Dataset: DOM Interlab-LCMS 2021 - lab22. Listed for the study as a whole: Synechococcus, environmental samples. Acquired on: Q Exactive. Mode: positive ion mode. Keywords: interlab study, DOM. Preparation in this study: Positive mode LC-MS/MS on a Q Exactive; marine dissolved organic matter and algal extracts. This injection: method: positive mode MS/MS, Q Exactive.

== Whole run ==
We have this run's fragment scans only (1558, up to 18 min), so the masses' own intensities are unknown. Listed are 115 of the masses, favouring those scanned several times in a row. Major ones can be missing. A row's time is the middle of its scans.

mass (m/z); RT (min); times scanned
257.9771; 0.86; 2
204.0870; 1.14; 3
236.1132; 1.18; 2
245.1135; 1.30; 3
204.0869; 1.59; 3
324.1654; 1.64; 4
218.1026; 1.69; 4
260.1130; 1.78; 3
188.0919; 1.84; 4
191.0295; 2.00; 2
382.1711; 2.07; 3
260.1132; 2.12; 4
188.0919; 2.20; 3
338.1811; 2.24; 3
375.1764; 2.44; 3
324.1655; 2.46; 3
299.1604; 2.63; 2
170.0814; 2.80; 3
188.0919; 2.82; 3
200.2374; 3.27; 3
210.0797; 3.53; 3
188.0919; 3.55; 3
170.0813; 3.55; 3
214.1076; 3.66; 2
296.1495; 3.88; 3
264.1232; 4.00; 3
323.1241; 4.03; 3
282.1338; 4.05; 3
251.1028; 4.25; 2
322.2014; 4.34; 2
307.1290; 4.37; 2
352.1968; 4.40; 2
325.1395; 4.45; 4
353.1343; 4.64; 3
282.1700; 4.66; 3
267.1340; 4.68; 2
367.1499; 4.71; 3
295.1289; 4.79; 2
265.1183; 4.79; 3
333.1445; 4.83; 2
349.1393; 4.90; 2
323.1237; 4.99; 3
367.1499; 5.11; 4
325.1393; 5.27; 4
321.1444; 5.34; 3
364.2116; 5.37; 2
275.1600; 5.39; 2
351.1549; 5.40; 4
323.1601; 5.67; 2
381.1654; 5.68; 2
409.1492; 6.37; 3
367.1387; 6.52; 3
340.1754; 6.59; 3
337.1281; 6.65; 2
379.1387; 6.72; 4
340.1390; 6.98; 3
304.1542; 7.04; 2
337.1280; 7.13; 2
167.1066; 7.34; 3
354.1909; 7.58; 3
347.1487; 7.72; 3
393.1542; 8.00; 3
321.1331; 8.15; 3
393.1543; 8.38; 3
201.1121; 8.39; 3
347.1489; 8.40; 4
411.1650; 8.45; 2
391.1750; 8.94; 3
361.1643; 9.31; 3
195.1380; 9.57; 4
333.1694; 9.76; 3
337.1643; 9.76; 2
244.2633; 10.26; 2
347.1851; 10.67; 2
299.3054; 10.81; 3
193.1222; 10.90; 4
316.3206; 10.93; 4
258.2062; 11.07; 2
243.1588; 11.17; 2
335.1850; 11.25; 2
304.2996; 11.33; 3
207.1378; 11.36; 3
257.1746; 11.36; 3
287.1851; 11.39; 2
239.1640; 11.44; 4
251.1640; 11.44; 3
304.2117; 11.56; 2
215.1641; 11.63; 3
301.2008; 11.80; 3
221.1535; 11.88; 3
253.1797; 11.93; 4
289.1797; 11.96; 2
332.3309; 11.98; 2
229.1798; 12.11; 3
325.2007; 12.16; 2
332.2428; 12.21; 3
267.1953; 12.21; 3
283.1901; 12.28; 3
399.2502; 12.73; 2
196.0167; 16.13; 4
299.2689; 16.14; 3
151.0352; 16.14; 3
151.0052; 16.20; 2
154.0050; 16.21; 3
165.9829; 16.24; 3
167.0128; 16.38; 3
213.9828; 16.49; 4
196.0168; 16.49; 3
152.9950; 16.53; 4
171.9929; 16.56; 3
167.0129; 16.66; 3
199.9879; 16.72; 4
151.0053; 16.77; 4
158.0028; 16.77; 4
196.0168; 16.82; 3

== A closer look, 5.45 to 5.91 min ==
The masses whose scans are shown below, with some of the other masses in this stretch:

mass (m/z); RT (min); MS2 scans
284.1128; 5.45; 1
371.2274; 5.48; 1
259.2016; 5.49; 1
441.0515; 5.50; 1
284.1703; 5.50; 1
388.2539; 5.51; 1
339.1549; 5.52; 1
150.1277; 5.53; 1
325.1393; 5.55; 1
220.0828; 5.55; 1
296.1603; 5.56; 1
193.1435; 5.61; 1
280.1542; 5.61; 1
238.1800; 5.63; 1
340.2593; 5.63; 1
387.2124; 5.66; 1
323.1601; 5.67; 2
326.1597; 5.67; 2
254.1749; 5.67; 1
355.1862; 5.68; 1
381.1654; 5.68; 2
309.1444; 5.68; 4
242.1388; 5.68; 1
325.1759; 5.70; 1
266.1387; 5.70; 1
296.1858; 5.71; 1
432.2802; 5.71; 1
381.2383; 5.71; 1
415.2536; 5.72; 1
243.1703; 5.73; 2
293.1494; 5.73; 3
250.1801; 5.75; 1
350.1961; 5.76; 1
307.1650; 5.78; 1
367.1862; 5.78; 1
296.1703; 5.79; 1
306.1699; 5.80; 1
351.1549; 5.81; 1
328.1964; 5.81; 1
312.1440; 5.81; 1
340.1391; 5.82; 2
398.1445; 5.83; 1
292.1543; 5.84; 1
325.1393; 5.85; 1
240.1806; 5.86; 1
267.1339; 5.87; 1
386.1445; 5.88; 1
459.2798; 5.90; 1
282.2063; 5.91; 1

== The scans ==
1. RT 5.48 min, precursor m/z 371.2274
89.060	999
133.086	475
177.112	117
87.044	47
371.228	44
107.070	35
Ion formula C16H35O9+; adduct and structure open. Class: Organooxygen compounds.
Annotated peaks: 371.228 = C16H35O9+ precursor; 177.112 = C8H17O4+; 133.086 = C6H13O3+; 89.060 = C4H9O2+; 87.044 = C4H7O2+

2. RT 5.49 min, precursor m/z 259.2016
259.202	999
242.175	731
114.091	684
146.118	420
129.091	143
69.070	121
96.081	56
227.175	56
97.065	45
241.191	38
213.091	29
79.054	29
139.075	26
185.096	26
Ion C13H27N2O3+, likely [M+H]+ of C13H26N2O3; structure open. Class: Fatty Acyls.
Annotated peaks: 259.202 = C13H27N2O3+ precursor; 242.175 = C13H24NO3+ (loss of NH3); 241.191 = C13H25N2O2+ (loss of H2O); 227.175 = C12H23N2O2+ (loss of CH4O); 146.118 = C7H16NO2+; 129.091 = C7H13O2+; 114.091 = C6H12NO+; 97.065 = C6H9O+; 96.081 = C6H10N+; 69.070 = C5H9+
Chance of each structure for C13H26N2O3 [M+H]+: methyl 6-(6-aminohexanoylamino)hexanoate, COC(=O)CCCCCNC(=O)CCCCCN (in silico): 21%; something else: 79%

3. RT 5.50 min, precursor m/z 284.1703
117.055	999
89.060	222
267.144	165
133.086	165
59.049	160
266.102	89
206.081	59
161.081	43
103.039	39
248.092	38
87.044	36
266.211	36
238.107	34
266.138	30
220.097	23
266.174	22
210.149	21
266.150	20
Ion C11H26NO7+, likely [M+NH4]+ of C11H22O7; structure open. Class: Carboxylic acids and derivatives.
Annotated peaks: 267.144 = C11H23O7+ (loss of NH3); 133.086 = C6H13O3+; 117.055 = C5H9O3+; 89.060 = C4H9O2+; 59.049 = C3H7O+
Chance of each structure for C11H22O7 [M+NH4]+: COC(=O)COCCOCCOCCOCCO: 19%; something else: 81%

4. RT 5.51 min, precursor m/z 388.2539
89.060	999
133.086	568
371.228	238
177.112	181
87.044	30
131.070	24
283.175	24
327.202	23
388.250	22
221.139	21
C16H34O9, seen as [M+NH4]+; assigned to Octaethylene glycol, OCCOCCOCCOCCOCCOCCOCCOCCO. Class: Organooxygen compounds.
Annotated peaks: 388.250 = C16H38NO9+ precursor; 371.228 = C16H35O9+ (loss of NH3); 177.112 = C8H17O4+ from *CCOCCOCCOCCO; 133.086 = C6H13O3+ from *CCOCCOCCO; 89.060 = C4H9O2+ from *CCOCCO
Chance of each structure for C16H34O9 [M+NH4]+: Octaethylene glycol, OCCOCCOCCOCCOCCOCCOCCOCCO: 91%; something else: 9%

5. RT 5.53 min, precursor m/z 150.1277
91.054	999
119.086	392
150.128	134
Ion formula C10H16N+; adduct and structure open. Class: Benzene and substituted derivatives.
Annotated peaks: 150.128 = C10H16N+ precursor; 119.086 = C9H11+ (loss of CH5N); 91.054 = C7H7+ (loss of C3H9N)

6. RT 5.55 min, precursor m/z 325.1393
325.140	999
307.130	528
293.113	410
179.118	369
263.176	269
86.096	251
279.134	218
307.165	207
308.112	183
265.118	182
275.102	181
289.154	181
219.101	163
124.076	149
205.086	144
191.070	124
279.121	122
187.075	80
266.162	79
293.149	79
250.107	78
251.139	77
Ion formula C15H21N2O6+; adduct and structure open.
Annotated peaks: 325.140 = C15H21N2O6+ precursor; 308.112 = C15H18NO6+ (loss of NH3); 307.130 = C15H19N2O5+ (loss of H2O); 293.113 = C14H17N2O5+ (loss of CH4O); 279.134 = C14H19N2O4+ (loss of CH2O2); 275.102 = C14H15N2O4+; 265.118 = C13H17N2O4+ (loss of C2H4O2); 251.139 = C13H19N2O3+ (loss of C2H2O3); 250.107 = C13H16NO4+ (loss of C2H5NO2); 219.101 = C13H15O3+; 205.086 = C12H13O3+; 191.070 = C11H11O3+; 187.075 = C12H11O2+; 179.118 = C10H15N2O+; 124.076 = C7H10NO+; 86.096 = C5H12N+
Chance of each structure for C15H20N2O6 [M+H]+: CCC(C)C(N=CC=C1C=C(C(=O)O)NC(C(=O)O)C1)C(=O)O: 6%; CC12C(=O)N(C(CCC(N)=O)C(=O)O)C(=O)C1(C)C1CCC2O1: 5%; CC(C)CC(N=CC=C1C=C(C(=O)O)NC(C(=O)O)C1)C(=O)O: 4%; something else: 85%

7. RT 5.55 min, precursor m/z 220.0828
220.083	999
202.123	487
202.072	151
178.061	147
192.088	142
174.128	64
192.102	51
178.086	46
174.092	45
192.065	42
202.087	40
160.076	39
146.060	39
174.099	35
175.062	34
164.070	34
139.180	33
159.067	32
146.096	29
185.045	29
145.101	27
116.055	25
Ion formula C9H10N5O2+; adduct and structure open.

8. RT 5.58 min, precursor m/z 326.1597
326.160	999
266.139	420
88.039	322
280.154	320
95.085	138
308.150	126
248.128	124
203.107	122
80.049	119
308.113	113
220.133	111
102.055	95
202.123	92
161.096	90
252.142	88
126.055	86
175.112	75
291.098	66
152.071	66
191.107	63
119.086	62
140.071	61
Ion C16H24NO6+, likely [M+H]+ of C16H23NO6; structure open. Class: Carboxylic acids and derivatives.
Annotated peaks: 326.160 = C16H24NO6+ precursor; 308.150 = C16H22NO5+ (loss of H2O); 280.154 = C15H22NO4+ (loss of CH2O2); 266.139 = C14H20NO4+ (loss of C2H4O2); 248.128 = C14H18NO3+ (loss of C2H6O3); 220.133 = C13H18NO2+; 203.107 = C13H15O2+; 202.123 = C13H16NO+; 191.107 = C12H15O2+; 175.112 = C12H15O+; 161.096 = C11H13O+; 152.071 = C8H10NO2+; 140.071 = C7H10NO2+; 126.055 = C6H8NO2+; 119.086 = C9H11+; 102.055 = C4H8NO2+; 95.085 = C7H11+; 88.039 = C3H6NO2+; 80.049 = C5H6N+

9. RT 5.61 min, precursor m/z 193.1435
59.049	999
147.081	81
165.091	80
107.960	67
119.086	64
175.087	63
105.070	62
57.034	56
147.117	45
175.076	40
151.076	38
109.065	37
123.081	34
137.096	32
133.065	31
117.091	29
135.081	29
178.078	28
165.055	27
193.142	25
Ion C9H21O4+, likely [M+H]+ of C9H20O4; structure open. Class: Organooxygen compounds.
Annotated peaks: 193.142 = C9H21O4+ precursor; 105.070 = C8H9+; 59.049 = C3H7O+; 57.034 = C3H5O+
Chance of each structure for C9H20O4 [M+H]+: 2-[2-(2-hydroxypropoxy)propoxy]propan-1-ol, CC(O)COC(C)COC(C)CO: 33%; 3-[3-(3-hydroxypropoxy)propoxy]propan-1-ol, OCCCOCCCOCCCO: 7%; something else: 60%

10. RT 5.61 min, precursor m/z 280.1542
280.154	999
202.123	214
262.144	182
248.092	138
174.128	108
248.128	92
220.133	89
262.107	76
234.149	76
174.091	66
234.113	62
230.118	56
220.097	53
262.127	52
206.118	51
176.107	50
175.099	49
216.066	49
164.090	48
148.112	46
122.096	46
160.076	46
Ion formula C15H22NO4+; adduct and structure open.
Annotated peaks: 280.154 = C15H22NO4+ precursor; 262.144 = C15H20NO3+ (loss of H2O); 248.128 = C14H18NO3+ (loss of CH4O); 234.149 = C14H20NO2+ (loss of CH2O2); 234.113 = C13H16NO3+ (loss of C2H6O); 230.118 = C14H16NO2+; 220.133 = C13H18NO2+ (loss of C2H4O2); 220.097 = C12H14NO3+ (loss of C3H8O); 206.118 = C12H16NO2+ (loss of C3H6O2); 202.123 = C13H16NO+ (loss of C2H6O3); 176.107 = C11H14NO+; 175.099 = C11H13NO+•; 174.128 = C12H16N+; 174.091 = C11H12NO+; 160.076 = C10H10NO+; 148.112 = C10H14N+; 122.096 = C8H12N+

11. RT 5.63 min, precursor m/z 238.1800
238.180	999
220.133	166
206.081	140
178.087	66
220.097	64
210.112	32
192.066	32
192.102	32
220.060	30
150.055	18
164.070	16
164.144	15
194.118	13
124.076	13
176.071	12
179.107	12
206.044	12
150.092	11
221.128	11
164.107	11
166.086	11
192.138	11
Ion formula probably C14H24NO2+. The call may need more than this one scan.

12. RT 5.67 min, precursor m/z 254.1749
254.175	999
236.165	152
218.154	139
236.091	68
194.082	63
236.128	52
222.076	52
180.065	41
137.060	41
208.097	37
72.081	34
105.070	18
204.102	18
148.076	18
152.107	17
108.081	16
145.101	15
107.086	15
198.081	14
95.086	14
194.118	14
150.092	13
Ion formula C14H24NO3+; adduct and structure open.
Annotated peaks: 254.175 = C14H24NO3+ precursor; 236.165 = C14H22NO2+ (loss of H2O); 218.154 = C14H20NO+ (loss of 2 H2O); 194.118 = C11H16NO2+ (loss of C3H8O); 152.107 = C9H14NO+; 150.092 = C9H12NO+; 145.101 = C11H13+; 137.060 = C8H9O2+; 108.081 = C7H10N+; 107.086 = C8H11+; 105.070 = C8H9+; 95.086 = C7H11+; 72.081 = C4H10N+

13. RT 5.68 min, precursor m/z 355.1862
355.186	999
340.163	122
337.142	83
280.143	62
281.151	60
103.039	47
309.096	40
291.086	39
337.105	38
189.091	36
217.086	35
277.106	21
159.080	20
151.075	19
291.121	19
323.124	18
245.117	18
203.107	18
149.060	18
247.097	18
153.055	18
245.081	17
Low-mass fragments fit 153.055 C8H9O3+, 103.039 C4H7O3+.

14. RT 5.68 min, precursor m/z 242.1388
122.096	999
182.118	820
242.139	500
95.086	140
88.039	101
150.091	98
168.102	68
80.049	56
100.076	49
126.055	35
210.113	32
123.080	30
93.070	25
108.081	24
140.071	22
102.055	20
Ion formula C12H20NO4+; adduct and structure open. Class: Carboxylic acids and derivatives.
Annotated peaks: 242.139 = C12H20NO4+ precursor; 182.118 = C10H16NO2+ (loss of C2H4O2); 168.102 = C9H14NO2+ (loss of C3H6O2); 150.091 = C9H12NO+ (loss of C3H8O3); 122.096 = C8H12N+; 100.076 = C5H10NO+; 95.086 = C7H11+; 88.039 = C3H6NO2+; 80.049 = C5H6N+

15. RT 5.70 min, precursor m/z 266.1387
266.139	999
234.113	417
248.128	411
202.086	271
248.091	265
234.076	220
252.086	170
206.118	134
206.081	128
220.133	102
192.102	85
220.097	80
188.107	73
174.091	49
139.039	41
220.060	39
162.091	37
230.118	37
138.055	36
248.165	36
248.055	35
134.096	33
Ion formula C14H20NO4+; adduct and structure open.
Annotated peaks: 266.139 = C14H20NO4+ precursor; 248.128 = C14H18NO3+ (loss of H2O); 234.113 = C13H16NO3+ (loss of CH4O); 230.118 = C14H16NO2+ (loss of 2 H2O); 220.133 = C13H18NO2+ (loss of CH2O2); 220.097 = C12H14NO3+ (loss of C2H6O); 206.118 = C12H16NO2+ (loss of C2H4O2); 206.081 = C11H12NO3+ (loss of C3H8O); 202.086 = C12H12NO2+; 192.102 = C11H14NO2+ (loss of C3H6O2); 188.107 = C12H14NO+ (loss of C2H6O3); 174.091 = C11H12NO+ (loss of C3H8O3); 162.091 = C10H12NO+; 139.039 = C7H7O3+; 138.055 = C7H8NO2+; 134.096 = C9H12N+

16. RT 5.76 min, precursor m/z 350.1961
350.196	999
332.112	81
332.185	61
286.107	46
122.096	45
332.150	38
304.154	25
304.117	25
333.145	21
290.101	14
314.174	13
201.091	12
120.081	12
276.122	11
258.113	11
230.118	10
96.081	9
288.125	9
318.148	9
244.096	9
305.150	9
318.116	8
Ion formula probably C19H28NO5+. This scan alone may not settle the call.

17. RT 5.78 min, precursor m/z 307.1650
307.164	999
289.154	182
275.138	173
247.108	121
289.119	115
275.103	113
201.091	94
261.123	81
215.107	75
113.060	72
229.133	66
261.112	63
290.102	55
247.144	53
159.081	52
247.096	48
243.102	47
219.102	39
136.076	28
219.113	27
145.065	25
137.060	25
Ion C16H23N2O4+, likely [M+H]+ of C16H22N2O4; structure open.
Annotated peaks: 307.164 = C16H23N2O4+ precursor; 289.154 = C16H21N2O3+ (loss of H2O); 261.123 = C14H17N2O3+ (loss of C2H6O); 261.112 = C15H17O4+ (loss of CH6N2); 247.144 = C14H19N2O2+ (loss of C2H4O2); 247.108 = C13H15N2O3+ (loss of C3H8O); 247.096 = C14H15O4+ (loss of C2H8N2); 243.102 = C15H15O3+; 229.133 = C14H17N2O+ (loss of C2H6O3); 219.113 = C12H15N2O2+ (loss of C4H8O2); 219.102 = C13H15O3+ (loss of C3H8N2O); 215.107 = C14H15O2+ (loss of C2H8N2O2); 201.091 = C13H13O2+; 159.081 = C11H11O+; 145.065 = C10H9O+; 137.060 = C8H9O2+; 136.076 = C8H10NO+; 113.060 = C6H9O2+

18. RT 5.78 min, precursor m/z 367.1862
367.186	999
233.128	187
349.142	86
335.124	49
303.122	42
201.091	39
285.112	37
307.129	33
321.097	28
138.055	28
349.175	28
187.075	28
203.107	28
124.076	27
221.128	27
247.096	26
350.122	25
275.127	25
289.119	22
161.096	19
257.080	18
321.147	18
Ion formula probably C18H27N2O6+.
Annotated peaks: 367.186 = C18H27N2O6+ precursor; 349.175 = C18H25N2O5+ (loss of H2O); 307.129 = C15H19N2O5+ (loss of C3H8O); 303.122 = C17H19O5+; 289.119 = C15H17N2O4+; 285.112 = C17H17O4+; 275.127 = C16H19O4+ (loss of C2H8N2O2); 247.096 = C14H15O4+; 233.128 = C13H17N2O2+; 221.128 = C12H17N2O2+; 203.107 = C13H15O2+; 201.091 = C13H13O2+; 187.075 = C12H11O2+; 161.096 = C11H13O+; 138.055 = C7H8NO2+; 124.076 = C7H10NO+

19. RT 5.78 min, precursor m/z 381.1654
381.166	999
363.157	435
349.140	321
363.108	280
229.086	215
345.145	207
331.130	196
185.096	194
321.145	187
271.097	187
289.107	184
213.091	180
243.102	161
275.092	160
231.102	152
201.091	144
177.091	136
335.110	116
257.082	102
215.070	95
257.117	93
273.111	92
Ion formula C18H25N2O7+; adduct and structure open.
Annotated peaks: 381.166 = C18H25N2O7+ precursor; 349.140 = C17H21N2O6+ (loss of CH4O); 345.145 = C18H21N2O5+ (loss of 2 H2O); 331.130 = C17H19N2O5+; 321.145 = C16H21N2O5+ (loss of C2H4O2); 289.107 = C16H17O5+ (loss of C2H8N2O2); 275.092 = C15H15O5+; 273.111 = C16H17O4+; 271.097 = C16H15O4+; 257.117 = C16H17O3+; 257.082 = C15H13O4+; 243.102 = C15H15O3+; 231.102 = C14H15O3+; 229.086 = C14H13O3+; 215.070 = C13H11O3+; 213.091 = C14H13O2+; 201.091 = C13H13O2+; 185.096 = C13H13O+; 177.091 = C11H13O2+

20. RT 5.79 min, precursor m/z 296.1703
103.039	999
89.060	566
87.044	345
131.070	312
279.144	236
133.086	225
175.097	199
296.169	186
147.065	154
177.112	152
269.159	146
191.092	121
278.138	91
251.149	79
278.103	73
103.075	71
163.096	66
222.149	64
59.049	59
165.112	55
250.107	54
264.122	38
[M+NH4]+ of C12H22O7; best candidate, uncertain: 1,4,7,10,13,16-hexaoxacyclooctadecan-2-one, O=C1COCCOCCOCCOCCOCCO1.
Annotated peaks: 296.169 = C12H26NO7+ precursor; 279.144 = C12H23O7+ (loss of NH3); 269.159 = C11H25O7+ (loss of HCN); 251.149 = C11H23O6+ (loss of CH3NO); 191.092 = C8H15O5+; 177.112 = C8H17O4+; 175.097 = C8H15O4+; 165.112 = C7H17O4+; 163.096 = C7H15O4+; 147.065 = C6H11O4+; 133.086 = C6H13O3+; 131.070 = C6H11O3+; 103.075 = C5H11O2+; 103.039 = C4H7O3+; 89.060 = C4H9O2+; 87.044 = C4H7O2+; 59.049 = C3H7O+
Chance of each structure for C12H22O7 [M+NH4]+: 1,4,7,10,13,16-hexaoxacyclooctadecan-2-one, O=C1COCCOCCOCCOCCOCCO1: 66%; something else: 34%

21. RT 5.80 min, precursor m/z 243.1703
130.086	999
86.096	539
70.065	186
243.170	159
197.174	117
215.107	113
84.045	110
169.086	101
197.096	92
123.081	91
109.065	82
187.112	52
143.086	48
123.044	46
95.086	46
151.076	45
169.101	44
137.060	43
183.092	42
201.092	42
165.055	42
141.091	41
Ion C12H23N2O3+, likely [M+H]+ of C12H22N2O3; structure open. Class: Carboxylic acids and derivatives.
Annotated peaks: 243.170 = C12H23N2O3+ precursor; 169.086 = C9H13O3+ (loss of C3H10N2); 151.076 = C9H11O2+; 143.086 = C11H11+; 141.091 = C8H13O2+; 130.086 = C6H12NO2+; 123.081 = C8H11O+; 123.044 = C7H7O2+; 109.065 = C7H9O+; 95.086 = C7H11+; 86.096 = C5H12N+; 84.045 = C4H6NO+; 70.065 = C4H8N+

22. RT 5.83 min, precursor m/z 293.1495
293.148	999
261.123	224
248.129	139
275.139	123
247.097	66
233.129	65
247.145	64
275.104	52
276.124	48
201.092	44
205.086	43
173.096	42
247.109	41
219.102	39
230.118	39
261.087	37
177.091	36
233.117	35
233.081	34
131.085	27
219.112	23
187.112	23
Ion formula probably C15H21N2O4+.
Annotated peaks: 293.148 = C15H21N2O4+ precursor; 276.124 = C15H18NO4+ (loss of NH3); 275.139 = C15H19N2O3+ (loss of H2O); 261.123 = C14H17N2O3+ (loss of CH4O); 248.129 = C14H18NO3+ (loss of CH3NO); 247.145 = C14H19N2O2+ (loss of CH2O2); 247.109 = C13H15N2O3+ (loss of C2H6O); 247.097 = C14H15O4+ (loss of CH6N2); 233.129 = C13H17N2O2+ (loss of C2H4O2); 233.117 = C14H17O3+ (loss of CH4N2O); 233.081 = C13H13O4+ (loss of C2H8N2); 230.118 = C14H16NO2+ (loss of CH5NO2); 219.112 = C12H15N2O2+ (loss of C3H6O2); 219.102 = C13H15O3+ (loss of C2H6N2O); 205.086 = C12H13O3+ (loss of C3H8N2O); 201.092 = C13H13O2+ (loss of C2H8N2O2); 187.112 = C13H15O+; 177.091 = C11H13O2+; 173.096 = C12H13O+; 131.085 = C10H11+

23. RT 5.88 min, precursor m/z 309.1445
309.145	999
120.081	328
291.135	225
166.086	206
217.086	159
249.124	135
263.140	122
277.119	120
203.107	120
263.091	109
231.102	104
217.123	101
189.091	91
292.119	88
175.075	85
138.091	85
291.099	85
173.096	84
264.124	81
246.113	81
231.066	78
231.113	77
Ion C15H21N2O5+, likely [M+H]+ of C15H20N2O5; structure open. Class: Carboxylic acids and derivatives.
Annotated peaks: 309.145 = C15H21N2O5+ precursor; 292.119 = C15H18NO5+ (loss of NH3); 277.119 = C14H17N2O4+ (loss of CH4O); 264.124 = C14H18NO4+ (loss of CH3NO); 263.091 = C14H15O5+ (loss of CH6N2); 249.124 = C13H17N2O3+ (loss of C2H4O2); 246.113 = C14H16NO3+ (loss of CH5NO2); 231.113 = C13H15N2O2+ (loss of C2H6O3); 231.102 = C14H15O3+ (loss of CH6N2O2); 231.066 = C13H11O4+; 217.123 = C14H17O2+ (loss of CH4N2O3); 217.086 = C13H13O3+ (loss of C2H8N2O2); 203.107 = C13H15O2+; 189.091 = C12H13O2+; 175.075 = C11H11O2+; 173.096 = C12H13O+; 166.086 = C9H12NO2+; 138.091 = C8H12NO+; 120.081 = C8H10N+
Chance of each structure for C15H20N2O5 [M+H]+: COC(=O)C(Cc1ccccc1)NC(=O)CCC(N)C(=O)O (in silico): 8%; COC(=O)C(N)CCC(=O)NC(Cc1ccccc1)C(=O)O (in silico): 3%; something else: 89%

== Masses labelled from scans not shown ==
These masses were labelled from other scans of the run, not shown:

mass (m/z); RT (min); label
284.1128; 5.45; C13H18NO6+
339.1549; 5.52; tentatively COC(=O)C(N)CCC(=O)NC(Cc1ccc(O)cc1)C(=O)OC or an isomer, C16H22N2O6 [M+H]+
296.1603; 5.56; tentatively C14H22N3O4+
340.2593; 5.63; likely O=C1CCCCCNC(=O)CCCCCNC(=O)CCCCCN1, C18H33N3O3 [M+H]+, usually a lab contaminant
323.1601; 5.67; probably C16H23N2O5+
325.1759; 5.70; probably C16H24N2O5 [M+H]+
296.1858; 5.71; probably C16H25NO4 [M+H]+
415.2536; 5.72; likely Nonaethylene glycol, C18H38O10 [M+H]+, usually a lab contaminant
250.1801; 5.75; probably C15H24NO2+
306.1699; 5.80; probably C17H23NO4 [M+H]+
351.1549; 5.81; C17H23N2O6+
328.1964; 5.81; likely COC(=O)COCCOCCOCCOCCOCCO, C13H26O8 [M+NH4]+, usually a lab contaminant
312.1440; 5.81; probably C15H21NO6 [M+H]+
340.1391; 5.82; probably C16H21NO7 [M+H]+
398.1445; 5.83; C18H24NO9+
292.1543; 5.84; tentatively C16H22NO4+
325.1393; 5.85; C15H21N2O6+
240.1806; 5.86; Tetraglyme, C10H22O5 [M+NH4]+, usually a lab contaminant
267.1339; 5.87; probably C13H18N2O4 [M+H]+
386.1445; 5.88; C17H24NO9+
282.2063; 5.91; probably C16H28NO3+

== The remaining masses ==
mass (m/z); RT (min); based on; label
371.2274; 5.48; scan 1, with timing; probably [M+H]+ of the molecule that gives 388.2539 (Octaethylene glycol), usually a lab contaminant
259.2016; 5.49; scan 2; probably C13H26N2O3 [M+H]+
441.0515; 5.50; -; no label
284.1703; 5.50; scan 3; probably C11H22O7 [M+NH4]+
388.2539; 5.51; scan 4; Octaethylene glycol, C16H34O9 [M+NH4]+, usually a lab contaminant
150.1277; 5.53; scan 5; C10H16N+
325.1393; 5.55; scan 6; C15H21N2O6+
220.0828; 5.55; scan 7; probably C9H10N5O2+
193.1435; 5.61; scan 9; probably C9H20O4 [M+H]+
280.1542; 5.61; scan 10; C15H22NO4+
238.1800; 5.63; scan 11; tentatively C14H24NO2+
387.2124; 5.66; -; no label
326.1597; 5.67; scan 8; probably C16H23NO6 [M+H]+
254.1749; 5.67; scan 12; C14H24NO3+
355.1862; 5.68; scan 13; no label
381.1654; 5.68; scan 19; C18H25N2O7+
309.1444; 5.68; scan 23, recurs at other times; probably C15H20N2O5 [M+H]+ (perhaps background, or a peak's tail)
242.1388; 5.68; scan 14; C12H20NO4+
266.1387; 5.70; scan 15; C14H20NO4+
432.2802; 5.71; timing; probably [M+NH4]+ of the molecule that gives 415.2536 (likely Nonaethylene glycol), usually a lab contaminant
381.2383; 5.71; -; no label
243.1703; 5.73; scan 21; probably C12H22N2O3 [M+H]+
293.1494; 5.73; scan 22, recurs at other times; tentatively C15H21N2O4+ (perhaps background, or a peak's tail)
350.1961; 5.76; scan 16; tentatively C19H28NO5+
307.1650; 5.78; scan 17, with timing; probably [M+H-H2O]+ of the molecule that gives 325.1759 (C16H24N2O5)
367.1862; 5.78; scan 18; tentatively C18H27N2O6+
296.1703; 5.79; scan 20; tentatively 1,4,7,10,13,16-hexaoxacyclooctadecan-2-one, C12H22O7 [M+NH4]+, usually a lab contaminant
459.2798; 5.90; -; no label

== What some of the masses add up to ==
- At 5.51 min, 2 masses probably come from one molecule, Octaethylene glycol (C16H34O9), usually a lab contaminant: 388.2539 [M+NH4]+ and 371.2274 [M+H]+.
- At 5.70 min, 2 masses probably come from one molecule, C16H24N2O5: 325.1759 [M+H]+ and 307.1650 [M+H-H2O]+.
- At 5.72 min, 2 masses probably come from one molecule, likely Nonaethylene glycol (C18H38O10), usually a lab contaminant: 415.2536 [M+H]+ and 432.2802 [M+NH4]+.